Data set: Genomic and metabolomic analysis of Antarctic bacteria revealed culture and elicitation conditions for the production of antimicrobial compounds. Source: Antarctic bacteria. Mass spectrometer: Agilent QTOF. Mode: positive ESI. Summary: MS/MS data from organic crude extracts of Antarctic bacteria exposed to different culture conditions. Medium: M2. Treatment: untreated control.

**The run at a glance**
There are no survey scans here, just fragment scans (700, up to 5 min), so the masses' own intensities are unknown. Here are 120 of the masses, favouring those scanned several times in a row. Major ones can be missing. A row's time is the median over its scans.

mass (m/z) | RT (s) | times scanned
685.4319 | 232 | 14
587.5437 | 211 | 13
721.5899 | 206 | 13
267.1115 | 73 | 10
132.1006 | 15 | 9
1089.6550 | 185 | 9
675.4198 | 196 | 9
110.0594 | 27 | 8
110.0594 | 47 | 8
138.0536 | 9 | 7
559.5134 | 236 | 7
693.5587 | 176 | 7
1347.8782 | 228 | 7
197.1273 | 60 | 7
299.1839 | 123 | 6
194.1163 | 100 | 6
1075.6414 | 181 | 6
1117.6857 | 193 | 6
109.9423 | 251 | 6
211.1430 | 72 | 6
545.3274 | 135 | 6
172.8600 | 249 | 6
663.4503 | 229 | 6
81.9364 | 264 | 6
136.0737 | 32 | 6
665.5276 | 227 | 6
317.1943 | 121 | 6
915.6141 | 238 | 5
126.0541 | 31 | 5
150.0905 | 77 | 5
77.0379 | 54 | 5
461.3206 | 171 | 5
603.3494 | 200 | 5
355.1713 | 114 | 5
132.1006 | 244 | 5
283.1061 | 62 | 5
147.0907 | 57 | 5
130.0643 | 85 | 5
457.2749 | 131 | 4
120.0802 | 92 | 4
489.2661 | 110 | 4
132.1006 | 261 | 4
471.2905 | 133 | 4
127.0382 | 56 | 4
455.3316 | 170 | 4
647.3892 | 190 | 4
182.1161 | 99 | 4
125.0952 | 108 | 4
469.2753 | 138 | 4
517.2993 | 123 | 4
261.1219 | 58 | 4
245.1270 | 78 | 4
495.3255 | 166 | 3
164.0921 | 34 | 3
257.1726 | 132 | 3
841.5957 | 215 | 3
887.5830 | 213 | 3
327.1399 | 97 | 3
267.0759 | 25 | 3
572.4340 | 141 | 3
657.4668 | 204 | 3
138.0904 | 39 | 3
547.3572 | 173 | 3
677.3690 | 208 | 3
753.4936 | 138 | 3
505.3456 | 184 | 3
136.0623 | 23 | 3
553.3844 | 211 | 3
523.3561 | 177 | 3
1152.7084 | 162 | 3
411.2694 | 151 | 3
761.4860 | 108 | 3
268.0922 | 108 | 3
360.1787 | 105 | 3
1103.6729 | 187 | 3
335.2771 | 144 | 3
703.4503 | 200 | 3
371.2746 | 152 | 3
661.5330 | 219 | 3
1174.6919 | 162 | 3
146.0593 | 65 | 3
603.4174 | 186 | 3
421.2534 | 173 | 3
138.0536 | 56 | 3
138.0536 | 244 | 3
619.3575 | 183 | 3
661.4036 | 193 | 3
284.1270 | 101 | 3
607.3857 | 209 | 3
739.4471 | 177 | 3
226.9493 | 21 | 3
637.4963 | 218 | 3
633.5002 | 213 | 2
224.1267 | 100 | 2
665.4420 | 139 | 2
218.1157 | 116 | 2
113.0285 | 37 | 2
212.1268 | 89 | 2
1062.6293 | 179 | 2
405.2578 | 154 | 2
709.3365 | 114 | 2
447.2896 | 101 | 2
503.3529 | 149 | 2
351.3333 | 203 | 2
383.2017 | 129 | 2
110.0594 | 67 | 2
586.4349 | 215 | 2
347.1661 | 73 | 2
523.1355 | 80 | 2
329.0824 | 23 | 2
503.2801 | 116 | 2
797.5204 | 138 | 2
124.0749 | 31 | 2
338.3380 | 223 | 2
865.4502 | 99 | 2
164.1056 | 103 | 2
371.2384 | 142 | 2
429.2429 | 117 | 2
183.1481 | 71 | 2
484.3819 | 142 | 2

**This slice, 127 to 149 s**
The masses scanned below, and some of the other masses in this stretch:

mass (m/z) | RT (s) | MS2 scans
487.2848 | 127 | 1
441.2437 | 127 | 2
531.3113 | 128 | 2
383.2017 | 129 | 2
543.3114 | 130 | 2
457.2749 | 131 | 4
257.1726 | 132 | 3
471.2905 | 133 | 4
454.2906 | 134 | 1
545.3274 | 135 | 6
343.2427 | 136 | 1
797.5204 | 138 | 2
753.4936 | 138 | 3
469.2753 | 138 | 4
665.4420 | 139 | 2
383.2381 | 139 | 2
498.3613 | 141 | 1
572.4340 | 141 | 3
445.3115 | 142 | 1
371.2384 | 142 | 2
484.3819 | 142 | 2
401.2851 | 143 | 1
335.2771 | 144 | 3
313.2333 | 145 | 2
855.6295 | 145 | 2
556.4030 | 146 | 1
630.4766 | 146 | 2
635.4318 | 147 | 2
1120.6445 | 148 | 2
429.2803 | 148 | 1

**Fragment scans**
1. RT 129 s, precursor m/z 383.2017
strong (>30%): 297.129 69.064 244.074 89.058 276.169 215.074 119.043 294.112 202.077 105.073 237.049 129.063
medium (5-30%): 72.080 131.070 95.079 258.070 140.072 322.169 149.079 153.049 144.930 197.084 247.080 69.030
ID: Composition C18H32NaO7+; not identified further. A better scan would help confirm this. Much of the strong signal is not assigned to this ion.

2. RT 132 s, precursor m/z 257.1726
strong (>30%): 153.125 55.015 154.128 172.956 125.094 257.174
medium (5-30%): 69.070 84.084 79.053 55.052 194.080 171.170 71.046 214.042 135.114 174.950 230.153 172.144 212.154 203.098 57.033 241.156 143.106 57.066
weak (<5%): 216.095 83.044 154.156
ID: Low-mass fragments fit 69.070 C5H9+, 57.033 C3H5O+, 55.052 C4H7+. Formula: undetermined. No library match.

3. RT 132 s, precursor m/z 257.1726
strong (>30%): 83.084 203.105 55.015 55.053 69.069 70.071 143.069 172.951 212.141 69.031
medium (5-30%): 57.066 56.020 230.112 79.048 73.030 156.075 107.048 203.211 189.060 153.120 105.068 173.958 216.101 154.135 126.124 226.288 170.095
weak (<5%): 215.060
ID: Low-mass fragments fit 83.084 C6H11+, 69.069 C5H9+, 55.053 C4H7+. Formula: undetermined. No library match.

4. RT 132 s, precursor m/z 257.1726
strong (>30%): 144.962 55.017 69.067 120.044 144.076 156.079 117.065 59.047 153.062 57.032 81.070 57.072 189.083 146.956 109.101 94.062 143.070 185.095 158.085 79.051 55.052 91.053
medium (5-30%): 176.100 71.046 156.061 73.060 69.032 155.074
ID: Low-mass fragments fit 81.070 C6H9+, 57.032 C3H5O+, 55.017 C3H3O+. Formula: undetermined. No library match.

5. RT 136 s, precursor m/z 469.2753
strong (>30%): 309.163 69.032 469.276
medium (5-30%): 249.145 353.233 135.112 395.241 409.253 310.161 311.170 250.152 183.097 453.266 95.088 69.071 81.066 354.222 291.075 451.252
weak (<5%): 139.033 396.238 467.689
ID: Losses from the precursor: C2H4O2 to 409.253. Low-mass fragments fit 69.071 C5H9+. Formula: undetermined. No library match.

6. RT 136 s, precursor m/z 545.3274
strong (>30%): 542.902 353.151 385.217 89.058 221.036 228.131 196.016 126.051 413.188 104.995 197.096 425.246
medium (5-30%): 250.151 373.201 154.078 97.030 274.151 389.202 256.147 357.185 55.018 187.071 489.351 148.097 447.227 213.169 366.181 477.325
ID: Low-mass fragments fit 97.030 C5H5O2+, 55.018 C3H3O+. Formula: undetermined. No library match.

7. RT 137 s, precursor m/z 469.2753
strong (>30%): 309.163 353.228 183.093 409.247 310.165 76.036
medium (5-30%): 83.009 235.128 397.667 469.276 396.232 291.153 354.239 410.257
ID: Tentative composition C23H42NaO8+. This spectrum alone may not be enough to confirm it. Much of the strong signal is not assigned to this ion.

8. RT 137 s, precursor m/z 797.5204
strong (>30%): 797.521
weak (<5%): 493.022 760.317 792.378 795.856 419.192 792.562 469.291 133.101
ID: Composition C38H78NaO15+; not identified further. This ion alone may not settle the call.

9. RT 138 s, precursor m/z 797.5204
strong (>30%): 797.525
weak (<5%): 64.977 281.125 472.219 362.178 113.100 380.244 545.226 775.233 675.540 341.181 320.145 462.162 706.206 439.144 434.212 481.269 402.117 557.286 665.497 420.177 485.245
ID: Tentative composition C38H78NaO15+. This ion alone may not settle the call.

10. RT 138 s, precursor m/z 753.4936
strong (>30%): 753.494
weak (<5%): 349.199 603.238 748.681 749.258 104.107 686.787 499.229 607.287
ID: Tentative composition C36H74NaO14+. This ion alone may not settle the call.

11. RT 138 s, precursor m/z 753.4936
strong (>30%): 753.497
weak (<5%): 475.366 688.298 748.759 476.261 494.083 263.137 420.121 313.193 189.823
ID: Tentative composition C36H74NaO14+. This ion alone may not settle the call.

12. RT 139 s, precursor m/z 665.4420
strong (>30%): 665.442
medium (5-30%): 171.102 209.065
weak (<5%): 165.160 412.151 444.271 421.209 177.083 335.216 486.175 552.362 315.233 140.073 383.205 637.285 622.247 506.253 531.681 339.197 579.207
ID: Ion C32H66NaO12+, likely [M+Na]+ of C32H66O12; structure open. This ion alone may not settle the call.
Annotated peaks: 665.442 = C32H66NaO12+ (precursor); 315.233 = C21H31O2+; 209.065 = C7H13O7+; 171.102 = C9H15O3+

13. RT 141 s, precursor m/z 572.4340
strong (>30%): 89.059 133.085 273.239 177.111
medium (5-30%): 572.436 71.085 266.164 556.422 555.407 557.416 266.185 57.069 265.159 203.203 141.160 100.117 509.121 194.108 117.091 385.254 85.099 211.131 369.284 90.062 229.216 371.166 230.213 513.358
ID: Tentatively CCCCCCCCCCOCCOCCOCCOCCOCCOCCOCCOCCOCCO or a related isomer (C28H58O10, [M+NH4]+). Likely class: Organooxygen compounds.
Annotated peaks: 572.436 = C28H62NO10+ (precursor); 555.407 = C28H59O10+ loss of NH3; 513.358 = C25H53O10+ loss of C3H9N; 273.239 = C16H33O3+; 265.159 = C19H21O+; 230.213 = C13H28NO2+; 229.216 = C14H29O2+; 211.131 = C12H19O3+; 177.111 = C8H17O4+; 133.085 = C6H13O3+; 117.091 = C6H13O2+; 89.059 = C4H9O2+; 71.085 = C5H11+; 57.069 = C4H9+

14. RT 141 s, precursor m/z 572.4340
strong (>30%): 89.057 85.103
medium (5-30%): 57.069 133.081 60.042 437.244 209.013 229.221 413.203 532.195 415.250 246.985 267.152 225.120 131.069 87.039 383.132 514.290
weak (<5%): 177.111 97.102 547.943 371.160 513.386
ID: Ion C28H62NO10+, likely [M+NH4]+ of C28H58O10; structure open. Much of the strong signal is not assigned to this ion.

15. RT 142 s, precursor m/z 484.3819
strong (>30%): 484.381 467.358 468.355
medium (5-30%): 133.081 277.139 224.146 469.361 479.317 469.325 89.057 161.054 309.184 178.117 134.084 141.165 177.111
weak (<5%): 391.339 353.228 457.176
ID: Tentative composition C24H54NO8+. A better scan would help confirm this.

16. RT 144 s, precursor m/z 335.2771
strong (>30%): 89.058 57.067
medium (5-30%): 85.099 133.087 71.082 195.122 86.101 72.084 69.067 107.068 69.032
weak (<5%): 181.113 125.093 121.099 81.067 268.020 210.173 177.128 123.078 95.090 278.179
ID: Tentative composition C18H39O5+. A better scan would help confirm this. Much of the strong signal is not assigned to this ion.

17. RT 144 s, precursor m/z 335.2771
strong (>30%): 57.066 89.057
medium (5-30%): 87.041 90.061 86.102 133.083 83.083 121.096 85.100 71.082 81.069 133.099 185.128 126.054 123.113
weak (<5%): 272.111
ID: Ion C18H39O5+, likely [M+H]+ of C18H38O5; structure open. Much of the strong signal is not assigned to this ion.

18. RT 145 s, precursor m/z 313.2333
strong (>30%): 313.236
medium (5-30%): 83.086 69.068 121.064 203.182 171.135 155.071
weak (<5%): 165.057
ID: Tentatively 2-[2-(2-decoxyethoxy)ethoxy]ethanol, CCCCCCCCCCOCCOCCOCCO or a related isomer (C16H34O4, [M+Na]+). This ion alone may not settle the call.
Annotated peaks: 313.236 = C16H34NaO4+ (precursor); 83.086 = C6H11+; 69.068 = C5H9+

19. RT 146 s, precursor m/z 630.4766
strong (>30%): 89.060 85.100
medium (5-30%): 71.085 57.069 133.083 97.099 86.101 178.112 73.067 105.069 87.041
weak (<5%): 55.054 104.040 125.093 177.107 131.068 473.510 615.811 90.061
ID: Tentatively CCCCCCCCCCCOCCOCCOCCOCCOCCOCCOCCOCCOCCOCCO or a related isomer (C31H64O11, [M+NH4]+). Likely class: Organooxygen compounds.
Annotated peaks: 131.068 = C6H11O3+; 105.069 = C8H9+; 97.099 = C7H13+; 89.060 = C4H9O2+; 85.100 = C6H13+; 71.085 = C5H11+; 57.069 = C4H9+; 55.054 = C4H7+

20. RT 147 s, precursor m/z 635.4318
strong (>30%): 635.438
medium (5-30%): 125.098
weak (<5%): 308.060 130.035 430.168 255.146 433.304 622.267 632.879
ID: Comes out with scan 19, and together they fit one molecule, C31H64O11, as [M+NH4]+ there and [M+Na]+ here. So this ion is probably C31H64NaO11+.

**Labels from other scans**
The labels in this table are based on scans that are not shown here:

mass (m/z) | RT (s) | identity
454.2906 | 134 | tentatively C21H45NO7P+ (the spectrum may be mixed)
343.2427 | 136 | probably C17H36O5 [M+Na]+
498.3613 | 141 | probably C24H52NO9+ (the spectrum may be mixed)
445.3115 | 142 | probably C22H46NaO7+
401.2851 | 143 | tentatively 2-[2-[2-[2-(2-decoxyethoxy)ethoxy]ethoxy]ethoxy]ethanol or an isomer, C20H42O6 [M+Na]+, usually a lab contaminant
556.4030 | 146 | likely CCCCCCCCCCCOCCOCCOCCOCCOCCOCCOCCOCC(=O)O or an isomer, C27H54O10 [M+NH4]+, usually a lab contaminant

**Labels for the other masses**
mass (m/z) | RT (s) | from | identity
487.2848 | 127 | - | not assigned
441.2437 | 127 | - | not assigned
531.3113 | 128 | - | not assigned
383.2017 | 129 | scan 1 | probably C18H32NaO7+ (the spectrum may be mixed)
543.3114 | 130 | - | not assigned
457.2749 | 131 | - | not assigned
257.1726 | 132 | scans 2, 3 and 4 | not assigned
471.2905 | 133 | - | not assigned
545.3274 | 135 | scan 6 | not assigned
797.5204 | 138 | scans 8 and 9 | probably C38H78NaO15+
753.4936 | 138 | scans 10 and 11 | tentatively C36H74NaO14+
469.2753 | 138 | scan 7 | tentatively C23H42NaO8+ (the spectrum may be mixed)
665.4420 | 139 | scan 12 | probably C32H66O12 [M+Na]+
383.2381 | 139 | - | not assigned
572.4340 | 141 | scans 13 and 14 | tentatively CCCCCCCCCCOCCOCCOCCOCCOCCOCCOCCOCCOCCO or an isomer, C28H58O10 [M+NH4]+, usually a lab contaminant
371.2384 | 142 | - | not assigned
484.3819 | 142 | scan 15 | tentatively C24H54NO8+
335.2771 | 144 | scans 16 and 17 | probably C18H38O5 [M+H]+ (the spectrum may be mixed)
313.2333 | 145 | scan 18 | tentatively 2-[2-(2-decoxyethoxy)ethoxy]ethanol or an isomer, C16H34O4 [M+Na]+, usually a lab contaminant
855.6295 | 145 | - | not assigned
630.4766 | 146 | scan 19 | tentatively CCCCCCCCCCCOCCOCCOCCOCCOCCOCCOCCOCCOCCOCCO or an isomer, C31H64O11 [M+NH4]+, usually a lab contaminant
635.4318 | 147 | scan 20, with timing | probably [M+Na]+ of the molecule that gives 630.4766 (tentatively CCCCCCCCCCCOCCOCCOCCOCCOCCOCCOCCOCCOCCOCCO or an isomer), usually a lab contaminant
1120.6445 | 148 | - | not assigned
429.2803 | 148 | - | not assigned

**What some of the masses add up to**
- At 146 s, 2 masses probably come from one molecule, tentatively CCCCCCCCCCCOCCOCCOCCOCCOCCOCCOCCOCCOCCOCCO or an isomer (C31H64O11), usually a lab contaminant: 630.4766 [M+NH4]+ and 635.4318 [M+Na]+.